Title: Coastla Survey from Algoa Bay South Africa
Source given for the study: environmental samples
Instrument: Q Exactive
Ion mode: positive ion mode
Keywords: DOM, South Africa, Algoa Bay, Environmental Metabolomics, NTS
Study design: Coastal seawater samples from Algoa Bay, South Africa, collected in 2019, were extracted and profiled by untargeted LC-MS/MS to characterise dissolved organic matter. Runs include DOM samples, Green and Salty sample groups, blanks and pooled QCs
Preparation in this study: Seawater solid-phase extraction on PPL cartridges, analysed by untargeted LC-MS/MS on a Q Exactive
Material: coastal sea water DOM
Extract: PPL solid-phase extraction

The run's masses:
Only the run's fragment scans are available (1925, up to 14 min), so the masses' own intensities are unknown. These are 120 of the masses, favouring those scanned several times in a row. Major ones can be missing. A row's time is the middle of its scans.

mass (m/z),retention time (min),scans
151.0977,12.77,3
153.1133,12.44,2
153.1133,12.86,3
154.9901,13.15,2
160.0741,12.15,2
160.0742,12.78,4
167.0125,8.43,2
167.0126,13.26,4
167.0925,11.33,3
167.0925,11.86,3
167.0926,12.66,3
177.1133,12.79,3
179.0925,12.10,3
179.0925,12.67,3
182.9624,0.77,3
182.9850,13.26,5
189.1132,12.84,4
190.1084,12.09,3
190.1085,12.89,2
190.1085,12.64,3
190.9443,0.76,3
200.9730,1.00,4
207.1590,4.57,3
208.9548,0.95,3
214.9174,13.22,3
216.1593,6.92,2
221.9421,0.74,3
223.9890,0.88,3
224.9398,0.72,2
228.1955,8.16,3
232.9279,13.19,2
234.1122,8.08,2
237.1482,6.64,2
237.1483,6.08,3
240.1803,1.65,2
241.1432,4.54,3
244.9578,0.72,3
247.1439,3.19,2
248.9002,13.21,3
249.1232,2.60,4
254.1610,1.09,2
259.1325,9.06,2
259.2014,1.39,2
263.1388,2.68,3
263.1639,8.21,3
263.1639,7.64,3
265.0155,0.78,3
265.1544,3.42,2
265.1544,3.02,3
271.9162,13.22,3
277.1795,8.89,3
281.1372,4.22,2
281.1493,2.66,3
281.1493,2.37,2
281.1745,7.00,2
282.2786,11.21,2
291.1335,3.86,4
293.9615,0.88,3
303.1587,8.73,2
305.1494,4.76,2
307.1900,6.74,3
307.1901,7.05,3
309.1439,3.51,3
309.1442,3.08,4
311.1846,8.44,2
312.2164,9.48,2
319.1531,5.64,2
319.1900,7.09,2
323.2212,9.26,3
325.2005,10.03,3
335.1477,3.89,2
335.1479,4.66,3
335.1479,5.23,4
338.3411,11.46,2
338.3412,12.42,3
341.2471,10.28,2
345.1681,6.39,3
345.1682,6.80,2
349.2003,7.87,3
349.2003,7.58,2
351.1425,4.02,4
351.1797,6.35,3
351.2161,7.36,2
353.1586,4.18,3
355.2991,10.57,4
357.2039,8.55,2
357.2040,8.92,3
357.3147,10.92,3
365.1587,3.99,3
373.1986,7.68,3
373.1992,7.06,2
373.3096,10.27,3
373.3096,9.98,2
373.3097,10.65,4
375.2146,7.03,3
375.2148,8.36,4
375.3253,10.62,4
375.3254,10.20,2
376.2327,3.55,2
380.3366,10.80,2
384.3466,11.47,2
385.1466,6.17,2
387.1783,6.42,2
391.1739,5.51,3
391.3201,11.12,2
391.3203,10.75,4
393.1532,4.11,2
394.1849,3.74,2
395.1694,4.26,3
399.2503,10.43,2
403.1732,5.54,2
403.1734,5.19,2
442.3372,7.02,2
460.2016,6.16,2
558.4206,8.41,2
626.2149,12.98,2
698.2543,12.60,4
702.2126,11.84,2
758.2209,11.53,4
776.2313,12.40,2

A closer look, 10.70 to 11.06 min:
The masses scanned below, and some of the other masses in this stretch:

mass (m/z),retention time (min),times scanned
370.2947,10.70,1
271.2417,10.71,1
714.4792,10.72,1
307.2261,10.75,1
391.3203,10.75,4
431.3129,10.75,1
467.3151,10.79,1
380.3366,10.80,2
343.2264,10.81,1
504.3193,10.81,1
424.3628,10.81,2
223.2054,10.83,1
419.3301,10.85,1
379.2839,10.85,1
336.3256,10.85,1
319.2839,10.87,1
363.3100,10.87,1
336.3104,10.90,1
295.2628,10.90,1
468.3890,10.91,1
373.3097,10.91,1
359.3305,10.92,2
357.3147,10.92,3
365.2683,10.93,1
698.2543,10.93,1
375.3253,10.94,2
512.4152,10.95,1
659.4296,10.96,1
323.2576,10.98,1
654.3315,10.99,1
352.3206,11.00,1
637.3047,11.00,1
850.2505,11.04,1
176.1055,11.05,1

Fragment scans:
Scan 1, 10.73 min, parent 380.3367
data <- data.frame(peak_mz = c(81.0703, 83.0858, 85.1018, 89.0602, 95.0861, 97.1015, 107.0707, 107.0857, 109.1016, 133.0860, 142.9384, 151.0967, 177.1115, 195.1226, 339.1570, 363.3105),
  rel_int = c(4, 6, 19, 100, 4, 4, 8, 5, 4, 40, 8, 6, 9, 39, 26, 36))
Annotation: Likely 3,6,9,12-Tetraoxatetracosan-1-ol, CCCCCCCCCCCCOCCOCCOCCOCCO or a close isomer (C20H42O5, [M+NH4]+). Likely class: Organooxygen compounds.
Peak assignments:
363.3105 C20H43O5+ loss of NH3
195.1226 C8H19O5+
151.0967 C6H15O4+
109.1016 C8H13+
107.0857 C8H11+
107.0707 C4H11O3+
97.1015 C7H13+
95.0861 C7H11+
85.1018 C6H13+
83.0858 C6H11+
81.0703 C6H9+

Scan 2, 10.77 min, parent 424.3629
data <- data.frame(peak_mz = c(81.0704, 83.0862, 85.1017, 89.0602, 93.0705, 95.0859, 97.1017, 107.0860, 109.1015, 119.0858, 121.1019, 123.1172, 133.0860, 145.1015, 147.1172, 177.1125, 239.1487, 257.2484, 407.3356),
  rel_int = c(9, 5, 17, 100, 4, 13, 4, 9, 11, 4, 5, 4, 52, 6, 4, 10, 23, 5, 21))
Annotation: Likely Laureth-5, CCCCCCCCCCCCOCCOCCOCCOCCOCCO or a close isomer (C22H46O6, [M+NH4]+). Likely class: Organooxygen compounds.
Peak assignments:
239.1487 C10H23O6+
147.1172 C11H15+
123.1172 C9H15+
119.0858 C9H11+
109.1015 C8H13+
107.0860 C8H11+
97.1017 C7H13+
95.0859 C7H11+
93.0705 C7H9+
85.1017 C6H13+
83.0862 C6H11+
81.0704 C6H9+

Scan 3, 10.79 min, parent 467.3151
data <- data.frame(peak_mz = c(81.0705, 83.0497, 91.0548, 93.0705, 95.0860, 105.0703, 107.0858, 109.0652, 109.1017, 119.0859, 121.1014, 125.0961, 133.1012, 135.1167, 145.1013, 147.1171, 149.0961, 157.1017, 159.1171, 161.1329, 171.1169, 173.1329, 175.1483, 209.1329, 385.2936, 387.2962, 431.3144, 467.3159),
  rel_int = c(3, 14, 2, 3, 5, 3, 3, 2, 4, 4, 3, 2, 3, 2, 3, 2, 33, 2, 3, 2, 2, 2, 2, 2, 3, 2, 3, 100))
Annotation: Composition C30H43O4+; not identified further.
Peak assignments:
467.3159 C30H43O4+ precursor
209.1329 C16H17+
175.1483 C13H19+
173.1329 C13H17+
171.1169 C13H15+
161.1329 C12H17+
157.1017 C12H13+
149.0961 C10H13O+
147.1171 C11H15+
135.1167 C10H15+
125.0961 C8H13O+
119.0859 C9H11+
109.1017 C8H13+
109.0652 C7H9O+
107.0858 C8H11+
105.0703 C8H9+
95.0860 C7H11+
93.0705 C7H9+
91.0548 C7H7+
83.0497 C5H7O+
81.0705 C6H9+

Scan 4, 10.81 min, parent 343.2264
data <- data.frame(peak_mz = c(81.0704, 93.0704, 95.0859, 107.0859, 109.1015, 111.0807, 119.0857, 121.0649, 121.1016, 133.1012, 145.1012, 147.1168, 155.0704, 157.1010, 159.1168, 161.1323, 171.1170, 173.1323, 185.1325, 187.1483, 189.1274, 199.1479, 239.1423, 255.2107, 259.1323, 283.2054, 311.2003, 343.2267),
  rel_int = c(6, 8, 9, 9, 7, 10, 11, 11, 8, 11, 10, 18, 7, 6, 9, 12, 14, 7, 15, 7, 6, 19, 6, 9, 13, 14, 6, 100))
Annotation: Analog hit: 7-hydroxy-10-(hydroxymethyl)-4,8,11,15-tetramethylbicyclo[11.2.0]pentadeca-4,8,14-trien-6-one | CC1=CC(=O)C(O)C(C)=CC(CO)C(C)CC2C=C(C)C2CC1 | [M+H-H2O]+ | delta +42.0106 | +C2H2O. That gives C22H31O3+. The formula is firmer than the structure.
Peak assignments:
343.2267 C22H31O3+ precursor
283.2054 C20H27O+ loss of C2H4O2
255.2107 C19H27+ loss of C3H4O3
199.1479 C15H19+
189.1274 C13H17O+
187.1483 C14H19+
185.1325 C14H17+
173.1323 C13H17+
171.1170 C13H15+
161.1323 C12H17+
157.1010 C12H13+
147.1168 C11H15+
121.0649 C8H9O+
119.0857 C9H11+
111.0807 C7H11O+
109.1015 C8H13+
107.0859 C8H11+
95.0859 C7H11+
93.0704 C7H9+
81.0704 C6H9+

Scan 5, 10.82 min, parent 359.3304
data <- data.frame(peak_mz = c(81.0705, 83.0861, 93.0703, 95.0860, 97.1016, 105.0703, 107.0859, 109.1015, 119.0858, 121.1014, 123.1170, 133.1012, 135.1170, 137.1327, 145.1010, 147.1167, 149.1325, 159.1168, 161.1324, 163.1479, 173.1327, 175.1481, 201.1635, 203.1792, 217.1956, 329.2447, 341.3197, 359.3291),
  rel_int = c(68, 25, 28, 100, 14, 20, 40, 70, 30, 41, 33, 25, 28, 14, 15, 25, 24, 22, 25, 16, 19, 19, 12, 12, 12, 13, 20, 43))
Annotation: Composition C25H43O+; not identified further.
Peak assignments:
359.3291 C25H43O+ precursor
341.3197 C25H41+ loss of H2O
217.1956 C16H25+
203.1792 C15H23+
201.1635 C15H21+
175.1481 C13H19+
173.1327 C13H17+
163.1479 C12H19+
161.1324 C12H17+
149.1325 C11H17+
147.1167 C11H15+
137.1327 C10H17+
135.1170 C10H15+
123.1170 C9H15+
119.0858 C9H11+
109.1015 C8H13+
107.0859 C8H11+
105.0703 C8H9+
97.1016 C7H13+
95.0860 C7H11+
93.0703 C7H9+
83.0861 C6H11+
81.0705 C6H9+

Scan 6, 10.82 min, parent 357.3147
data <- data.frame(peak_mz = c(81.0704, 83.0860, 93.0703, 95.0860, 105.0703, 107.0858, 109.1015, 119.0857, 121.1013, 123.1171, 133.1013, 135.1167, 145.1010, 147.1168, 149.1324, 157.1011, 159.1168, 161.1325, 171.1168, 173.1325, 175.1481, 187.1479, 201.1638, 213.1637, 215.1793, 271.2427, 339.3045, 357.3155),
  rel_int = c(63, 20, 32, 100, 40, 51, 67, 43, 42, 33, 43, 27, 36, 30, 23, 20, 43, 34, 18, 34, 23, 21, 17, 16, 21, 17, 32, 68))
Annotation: Composition C25H41O+; not identified further.
Peak assignments:
357.3155 C25H41O+ precursor
339.3045 C25H39+ loss of H2O
271.2427 C20H31+ loss of C5H10O
215.1793 C16H23+
213.1637 C16H21+
201.1638 C15H21+
187.1479 C14H19+
175.1481 C13H19+
173.1325 C13H17+
171.1168 C13H15+
161.1325 C12H17+
157.1011 C12H13+
149.1324 C11H17+
147.1168 C11H15+
135.1167 C10H15+
123.1171 C9H15+
119.0857 C9H11+
109.1015 C8H13+
107.0858 C8H11+
105.0703 C8H9+
95.0860 C7H11+
93.0703 C7H9+
83.0860 C6H11+
81.0704 C6H9+

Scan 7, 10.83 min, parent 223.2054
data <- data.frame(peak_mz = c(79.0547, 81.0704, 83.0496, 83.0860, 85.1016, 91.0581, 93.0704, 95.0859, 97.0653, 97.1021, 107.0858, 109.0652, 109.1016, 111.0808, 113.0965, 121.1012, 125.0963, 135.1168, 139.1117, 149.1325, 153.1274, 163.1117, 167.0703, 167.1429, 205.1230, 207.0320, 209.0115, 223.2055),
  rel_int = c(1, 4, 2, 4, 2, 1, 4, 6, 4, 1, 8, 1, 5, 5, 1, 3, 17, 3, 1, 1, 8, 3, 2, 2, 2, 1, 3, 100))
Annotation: C15H27O+; most likely C15H26O as [M+H]+. No structure assigned.
Candidates for C15H26O [M+H]+, with the chance of each:
3-heptyl-5,5-dimethylcyclohex-2-en-1-one, CCCCCCCC1=CC(=O)CC(C)(C)C1, p=43%
other, p=57%
Peak assignments:
223.2055 C15H27O+ precursor
167.1429 C11H19O+ loss of C4H8
153.1274 C10H17O+ loss of C5H10
149.1325 C11H17+ loss of C4H10O
139.1117 C9H15O+ loss of C6H12
135.1168 C10H15+ loss of C5H12O
125.0963 C8H13O+ loss of C7H14
113.0965 C7H13O+
111.0808 C7H11O+
109.1016 C8H13+
109.0652 C7H9O+
107.0858 C8H11+
97.1021 C7H13+
97.0653 C6H9O+
95.0859 C7H11+
93.0704 C7H9+
85.1016 C6H13+
83.0860 C6H11+
83.0496 C5H7O+
81.0704 C6H9+
79.0547 C6H7+

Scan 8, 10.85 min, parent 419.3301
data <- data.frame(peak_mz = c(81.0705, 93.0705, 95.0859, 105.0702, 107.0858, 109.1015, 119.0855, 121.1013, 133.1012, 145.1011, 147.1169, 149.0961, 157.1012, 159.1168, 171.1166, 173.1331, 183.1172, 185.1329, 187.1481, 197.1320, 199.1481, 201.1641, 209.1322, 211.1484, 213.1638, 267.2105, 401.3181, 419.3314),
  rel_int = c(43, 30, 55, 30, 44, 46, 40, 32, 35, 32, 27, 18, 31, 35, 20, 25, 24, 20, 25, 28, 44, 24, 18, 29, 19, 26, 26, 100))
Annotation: Ion formula probably C30H43O+.
Peak assignments:
419.3314 C30H43O+ precursor
267.2105 C20H27+
213.1638 C16H21+
211.1484 C16H19+
209.1322 C16H17+
201.1641 C15H21+
199.1481 C15H19+
197.1320 C15H17+
187.1481 C14H19+
185.1329 C14H17+
183.1172 C14H15+
173.1331 C13H17+
171.1166 C13H15+
157.1012 C12H13+
149.0961 C10H13O+
147.1169 C11H15+
119.0855 C9H11+
109.1015 C8H13+
107.0858 C8H11+
105.0702 C8H9+
95.0859 C7H11+
93.0705 C7H9+
81.0705 C6H9+

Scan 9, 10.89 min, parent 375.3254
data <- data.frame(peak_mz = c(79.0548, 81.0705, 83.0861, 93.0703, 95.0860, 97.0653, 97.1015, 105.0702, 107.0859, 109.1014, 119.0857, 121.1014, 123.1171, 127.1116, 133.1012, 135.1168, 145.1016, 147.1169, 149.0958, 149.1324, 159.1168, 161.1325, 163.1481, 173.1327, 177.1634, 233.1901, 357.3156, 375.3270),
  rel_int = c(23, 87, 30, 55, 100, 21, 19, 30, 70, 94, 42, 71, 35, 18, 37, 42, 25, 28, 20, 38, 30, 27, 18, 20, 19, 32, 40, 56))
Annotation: Composition C25H43O2+; not identified further.
Peak assignments:
375.3270 C25H43O2+ precursor
357.3156 C25H41O+ loss of H2O
233.1901 C16H25O+
177.1634 C13H21+
173.1327 C13H17+
163.1481 C12H19+
161.1325 C12H17+
149.1324 C11H17+
149.0958 C10H13O+
147.1169 C11H15+
135.1168 C10H15+
127.1116 C8H15O+
123.1171 C9H15+
119.0857 C9H11+
109.1014 C8H13+
107.0859 C8H11+
105.0702 C8H9+
97.1015 C7H13+
97.0653 C6H9O+
95.0860 C7H11+
93.0703 C7H9+
83.0861 C6H11+
81.0705 C6H9+
79.0548 C6H7+

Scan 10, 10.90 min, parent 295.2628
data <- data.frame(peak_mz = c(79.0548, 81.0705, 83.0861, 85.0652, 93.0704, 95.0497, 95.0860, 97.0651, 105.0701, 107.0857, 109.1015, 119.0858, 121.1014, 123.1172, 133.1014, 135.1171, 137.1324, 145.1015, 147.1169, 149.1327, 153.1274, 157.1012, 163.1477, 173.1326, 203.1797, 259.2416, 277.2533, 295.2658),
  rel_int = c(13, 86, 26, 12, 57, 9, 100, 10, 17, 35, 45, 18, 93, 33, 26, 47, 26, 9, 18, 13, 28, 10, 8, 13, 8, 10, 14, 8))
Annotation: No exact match. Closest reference: FA 20:2 ([M+H]+ 309.2788), shifted by -14.0157 (-CH2). Ion C19H35O2+, neutral C19H34O2. Suggests one CH2 fewer (demethylated form or lower homolog). The scaffold is a hypothesis.
Peak assignments:
295.2658 C19H35O2+ precursor
277.2533 C19H33O+ loss of H2O
259.2416 C19H31+ loss of 2 H2O
163.1477 C12H19+
149.1327 C11H17+
147.1169 C11H15+
137.1324 C10H17+
135.1171 C10H15+
123.1172 C9H15+
119.0858 C9H11+
109.1015 C8H13+
107.0857 C8H11+
105.0701 C8H9+
97.0651 C6H9O+
95.0860 C7H11+
95.0497 C6H7O+
93.0704 C7H9+
85.0652 C5H9O+
83.0861 C6H11+
81.0705 C6H9+
79.0548 C6H7+

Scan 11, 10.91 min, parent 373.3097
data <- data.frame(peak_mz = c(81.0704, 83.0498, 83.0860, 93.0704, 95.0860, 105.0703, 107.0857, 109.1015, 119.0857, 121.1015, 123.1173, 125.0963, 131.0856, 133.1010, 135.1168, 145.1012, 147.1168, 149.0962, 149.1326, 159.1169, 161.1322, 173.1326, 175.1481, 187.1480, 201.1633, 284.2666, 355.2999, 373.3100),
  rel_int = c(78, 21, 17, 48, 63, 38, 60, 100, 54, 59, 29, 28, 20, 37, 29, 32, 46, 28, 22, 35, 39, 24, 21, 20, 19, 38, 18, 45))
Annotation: Composition C25H41O2+; not identified further.
Peak assignments:
373.3100 C25H41O2+ precursor
355.2999 C25H39O+ loss of H2O
201.1633 C15H21+
187.1480 C14H19+
175.1481 C13H19+
173.1326 C13H17+
161.1322 C12H17+
149.1326 C11H17+
149.0962 C10H13O+
147.1168 C11H15+
135.1168 C10H15+
131.0856 C10H11+
125.0963 C8H13O+
123.1173 C9H15+
119.0857 C9H11+
109.1015 C8H13+
107.0857 C8H11+
105.0703 C8H9+
95.0860 C7H11+
93.0704 C7H9+
83.0860 C6H11+
83.0498 C5H7O+
81.0704 C6H9+

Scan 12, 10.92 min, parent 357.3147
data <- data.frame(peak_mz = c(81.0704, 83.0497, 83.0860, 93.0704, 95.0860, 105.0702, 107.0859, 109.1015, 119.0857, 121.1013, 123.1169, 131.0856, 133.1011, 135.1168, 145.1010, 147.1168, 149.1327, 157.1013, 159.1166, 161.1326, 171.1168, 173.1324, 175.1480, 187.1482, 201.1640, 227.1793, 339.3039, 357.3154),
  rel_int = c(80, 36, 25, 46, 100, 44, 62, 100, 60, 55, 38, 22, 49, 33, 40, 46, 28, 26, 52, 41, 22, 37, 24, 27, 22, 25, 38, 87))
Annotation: Composition C25H41O+; not identified further.
Peak assignments:
357.3154 C25H41O+ precursor
227.1793 C17H23+
201.1640 C15H21+
187.1482 C14H19+
175.1480 C13H19+
173.1324 C13H17+
171.1168 C13H15+
161.1326 C12H17+
157.1013 C12H13+
149.1327 C11H17+
147.1168 C11H15+
135.1168 C10H15+
131.0856 C10H11+
123.1169 C9H15+
119.0857 C9H11+
109.1015 C8H13+
107.0859 C8H11+
105.0702 C8H9+
95.0860 C7H11+
93.0704 C7H9+
83.0860 C6H11+
83.0497 C5H7O+
81.0704 C6H9+

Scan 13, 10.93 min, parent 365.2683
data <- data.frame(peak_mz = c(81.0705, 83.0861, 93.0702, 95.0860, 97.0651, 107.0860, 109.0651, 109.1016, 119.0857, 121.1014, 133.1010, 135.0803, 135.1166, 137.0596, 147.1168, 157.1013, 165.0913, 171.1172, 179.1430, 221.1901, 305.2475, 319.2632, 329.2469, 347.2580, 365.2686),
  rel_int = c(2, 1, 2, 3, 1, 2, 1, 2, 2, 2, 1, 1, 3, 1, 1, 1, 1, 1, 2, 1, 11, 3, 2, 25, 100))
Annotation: Composition C22H37O4+; not identified further.
Peak assignments:
365.2686 C22H37O4+ precursor
347.2580 C22H35O3+ loss of H2O
319.2632 C21H35O2+ loss of CH2O2
305.2475 C20H33O2+ loss of C2H4O2
221.1901 C15H25O+
179.1430 C12H19O+
171.1172 C13H15+
165.0913 C10H13O2+
157.1013 C12H13+
147.1168 C11H15+
137.0596 C8H9O2+
135.1166 C10H15+
119.0857 C9H11+
109.1016 C8H13+
109.0651 C7H9O+
107.0860 C8H11+
97.0651 C6H9O+
95.0860 C7H11+
93.0702 C7H9+
83.0861 C6H11+
81.0705 C6H9+

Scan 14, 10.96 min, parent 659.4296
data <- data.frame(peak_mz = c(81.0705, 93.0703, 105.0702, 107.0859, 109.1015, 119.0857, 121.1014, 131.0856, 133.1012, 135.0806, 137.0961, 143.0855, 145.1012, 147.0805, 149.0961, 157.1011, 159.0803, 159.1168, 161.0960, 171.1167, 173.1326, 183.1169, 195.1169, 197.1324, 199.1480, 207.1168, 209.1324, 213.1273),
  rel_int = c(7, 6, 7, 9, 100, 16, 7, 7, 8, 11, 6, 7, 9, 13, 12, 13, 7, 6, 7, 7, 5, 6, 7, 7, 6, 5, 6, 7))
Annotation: Putatively Fucoxanthin (C42H58O6, [M+H]+): C1(O)CC(C)(C)C2(CC(=O)C(C)=CC=CC(C)=CC=CC=C(C)C=CC=C(C)C=C=C3C(C)(C)CC(OC(C)=O)CC3(C)O)OC2(C)C1.
Peak assignments:
213.1273 C15H17O+
209.1324 C16H17+
207.1168 C16H15+
199.1480 C15H19+
197.1324 C15H17+
195.1169 C15H15+
183.1169 C14H15+
173.1326 C13H17+
171.1167 C13H15+
161.0960 C11H13O+
159.0803 C11H11O+
157.1011 C12H13+
149.0961 C10H13O+
147.0805 C10H11O+
143.0855 C11H11+
137.0961 C9H13O+
131.0856 C10H11+
119.0857 C9H11+
109.1015 C8H13+
107.0859 C8H11+
105.0702 C8H9+
93.0703 C7H9+
81.0705 C6H9+

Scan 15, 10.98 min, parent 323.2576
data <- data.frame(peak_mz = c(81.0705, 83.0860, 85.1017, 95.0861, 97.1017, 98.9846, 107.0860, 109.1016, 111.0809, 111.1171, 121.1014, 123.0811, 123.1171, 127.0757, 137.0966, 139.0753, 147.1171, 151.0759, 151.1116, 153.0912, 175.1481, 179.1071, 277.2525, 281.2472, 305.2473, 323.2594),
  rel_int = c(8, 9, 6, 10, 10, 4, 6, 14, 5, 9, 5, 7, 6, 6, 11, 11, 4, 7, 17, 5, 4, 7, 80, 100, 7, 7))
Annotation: Composition C20H35O3+; not identified further.
Peak assignments:
323.2594 C20H35O3+ precursor
305.2473 C20H33O2+ loss of H2O
281.2472 C18H33O2+ loss of C2H2O
277.2525 C19H33O+ loss of CH2O2
179.1071 C11H15O2+
175.1481 C13H19+
153.0912 C9H13O2+
151.1116 C10H15O+
151.0759 C9H11O2+
147.1171 C11H15+
139.0753 C8H11O2+
137.0966 C9H13O+
127.0757 C7H11O2+
123.1171 C9H15+
123.0811 C8H11O+
111.1171 C8H15+
111.0809 C7H11O+
109.1016 C8H13+
107.0860 C8H11+
97.1017 C7H13+
95.0861 C7H11+
85.1017 C6H13+
83.0860 C6H11+
81.0705 C6H9+

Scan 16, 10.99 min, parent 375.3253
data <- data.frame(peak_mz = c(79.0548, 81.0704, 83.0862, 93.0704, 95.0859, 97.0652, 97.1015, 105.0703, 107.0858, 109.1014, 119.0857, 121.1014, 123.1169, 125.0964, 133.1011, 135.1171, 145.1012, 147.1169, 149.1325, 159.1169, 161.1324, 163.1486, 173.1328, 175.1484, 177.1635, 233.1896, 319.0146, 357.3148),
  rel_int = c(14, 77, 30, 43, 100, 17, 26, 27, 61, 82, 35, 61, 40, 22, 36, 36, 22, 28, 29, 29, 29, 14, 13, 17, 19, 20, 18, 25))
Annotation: Composition C25H43O2+; not identified further.
Peak assignments:
357.3148 C25H41O+ loss of H2O
233.1896 C16H25O+
177.1635 C13H21+
175.1484 C13H19+
173.1328 C13H17+
163.1486 C12H19+
161.1324 C12H17+
149.1325 C11H17+
147.1169 C11H15+
135.1171 C10H15+
125.0964 C8H13O+
123.1169 C9H15+
119.0857 C9H11+
109.1014 C8H13+
107.0858 C8H11+
105.0703 C8H9+
97.1015 C7H13+
97.0652 C6H9O+
95.0859 C7H11+
93.0704 C7H9+
83.0862 C6H11+
81.0704 C6H9+
79.0548 C6H7+

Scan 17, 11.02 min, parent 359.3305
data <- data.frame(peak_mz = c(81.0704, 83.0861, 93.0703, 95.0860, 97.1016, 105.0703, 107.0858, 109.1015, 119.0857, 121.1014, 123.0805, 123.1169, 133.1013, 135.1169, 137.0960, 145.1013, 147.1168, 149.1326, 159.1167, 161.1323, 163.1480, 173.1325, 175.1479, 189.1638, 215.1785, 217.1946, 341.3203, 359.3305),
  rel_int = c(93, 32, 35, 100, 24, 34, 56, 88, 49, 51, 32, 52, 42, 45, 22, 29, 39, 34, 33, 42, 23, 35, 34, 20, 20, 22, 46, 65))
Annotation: Composition C25H43O+; not identified further.
Peak assignments:
359.3305 C25H43O+ precursor
341.3203 C25H41+ loss of H2O
217.1946 C16H25+
189.1638 C14H21+
175.1479 C13H19+
173.1325 C13H17+
163.1480 C12H19+
161.1323 C12H17+
149.1326 C11H17+
147.1168 C11H15+
137.0960 C9H13O+
135.1169 C10H15+
123.1169 C9H15+
123.0805 C8H11O+
119.0857 C9H11+
109.1015 C8H13+
107.0858 C8H11+
105.0703 C8H9+
97.1016 C7H13+
95.0860 C7H11+
93.0703 C7H9+
83.0861 C6H11+
81.0704 C6H9+

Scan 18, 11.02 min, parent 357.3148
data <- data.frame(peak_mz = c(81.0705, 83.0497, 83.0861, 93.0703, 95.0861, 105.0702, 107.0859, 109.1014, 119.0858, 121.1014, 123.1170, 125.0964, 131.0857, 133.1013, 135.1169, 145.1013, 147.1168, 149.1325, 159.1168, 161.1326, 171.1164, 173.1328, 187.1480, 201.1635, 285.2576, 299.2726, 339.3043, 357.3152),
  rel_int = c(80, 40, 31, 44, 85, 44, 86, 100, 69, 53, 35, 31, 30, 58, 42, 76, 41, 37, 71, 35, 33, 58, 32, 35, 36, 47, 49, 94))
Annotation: Composition C25H41O+; not identified further.
Peak assignments:
357.3152 C25H41O+ precursor
339.3043 C25H39+ loss of H2O
285.2576 C21H33+ loss of C4H8O
201.1635 C15H21+
187.1480 C14H19+
173.1328 C13H17+
171.1164 C13H15+
161.1326 C12H17+
149.1325 C11H17+
147.1168 C11H15+
135.1169 C10H15+
131.0857 C10H11+
125.0964 C8H13O+
123.1170 C9H15+
119.0858 C9H11+
109.1014 C8H13+
107.0859 C8H11+
105.0702 C8H9+
95.0861 C7H11+
93.0703 C7H9+
83.0861 C6H11+
83.0497 C5H7O+
81.0705 C6H9+

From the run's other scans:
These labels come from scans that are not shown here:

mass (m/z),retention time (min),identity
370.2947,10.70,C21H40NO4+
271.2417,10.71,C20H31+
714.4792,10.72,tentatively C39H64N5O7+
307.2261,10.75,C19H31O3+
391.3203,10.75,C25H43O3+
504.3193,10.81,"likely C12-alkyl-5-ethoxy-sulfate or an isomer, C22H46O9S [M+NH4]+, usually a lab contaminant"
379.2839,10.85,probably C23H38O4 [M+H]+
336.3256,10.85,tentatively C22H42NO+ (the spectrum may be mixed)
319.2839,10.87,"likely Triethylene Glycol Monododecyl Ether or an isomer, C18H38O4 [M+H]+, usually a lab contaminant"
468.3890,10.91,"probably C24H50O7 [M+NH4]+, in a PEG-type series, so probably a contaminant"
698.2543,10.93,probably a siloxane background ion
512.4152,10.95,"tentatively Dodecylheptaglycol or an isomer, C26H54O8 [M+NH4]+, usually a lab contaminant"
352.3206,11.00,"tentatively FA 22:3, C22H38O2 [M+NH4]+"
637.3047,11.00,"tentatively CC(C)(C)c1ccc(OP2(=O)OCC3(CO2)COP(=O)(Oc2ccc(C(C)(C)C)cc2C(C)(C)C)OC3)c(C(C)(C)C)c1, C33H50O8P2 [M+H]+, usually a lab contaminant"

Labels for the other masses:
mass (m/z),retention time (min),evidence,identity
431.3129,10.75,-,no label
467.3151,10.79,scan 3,C30H43O4+
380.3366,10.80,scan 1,"likely 3,6,9,12-Tetraoxatetracosan-1-ol or an isomer, C20H42O5 [M+NH4]+, usually a lab contaminant"
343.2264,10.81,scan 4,C22H31O3+
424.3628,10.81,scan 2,"likely Laureth-5 or an isomer, C22H46O6 [M+NH4]+, usually a lab contaminant"
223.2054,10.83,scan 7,probably C15H26O [M+H]+
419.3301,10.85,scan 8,tentatively C30H43O+
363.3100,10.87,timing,"probably [M+H]+ of the molecule that gives 380.3366 (likely 3,6,9,12-Tetraoxatetracosan-1-ol or an isomer), usually a lab contaminant"
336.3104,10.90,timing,"probably [M+NH4]+ of the molecule that gives 319.2839 (likely Triethylene Glycol Monododecyl Ether or an isomer), usually a lab contaminant"
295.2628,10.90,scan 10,probably C19H34O2 [M+H]+
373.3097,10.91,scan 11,C25H41O2+
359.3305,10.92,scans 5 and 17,C25H43O+
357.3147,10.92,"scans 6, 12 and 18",C25H41O+
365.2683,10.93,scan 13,C22H37O4+
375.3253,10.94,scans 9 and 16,C25H43O2+
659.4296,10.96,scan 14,"putatively Fucoxanthin, C42H58O6 [M+H]+"
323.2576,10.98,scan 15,C20H35O3+
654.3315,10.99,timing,"probably [M+NH4]+ of the molecule that gives 637.3047 (C33H50O8P2), usually a lab contaminant"
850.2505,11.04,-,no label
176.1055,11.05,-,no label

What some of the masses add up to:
- At 10.80 min, 2 masses probably come from one molecule, likely 3,6,9,12-Tetraoxatetracosan-1-ol or an isomer (C20H42O5), usually a lab contaminant: 380.3366 [M+NH4]+ and 363.3100 [M+H]+.
- At 10.87 min, 2 masses probably come from one molecule, likely Triethylene Glycol Monododecyl Ether or an isomer (C18H38O4), usually a lab contaminant: 319.2839 [M+H]+ and 336.3104 [M+NH4]+.
- At 11.00 min, 2 masses probably come from one molecule, tentatively CC(C)(C)c1ccc(OP2(=O)OCC3(CO2)COP(=O)(Oc2ccc(C(C)(C)C)cc2C(C)(C)C)OC3)c(C(C)(C)C)c1 (C33H50O8P2), usually a lab contaminant: 637.3047 [M+H]+ and 654.3315 [M+NH4]+.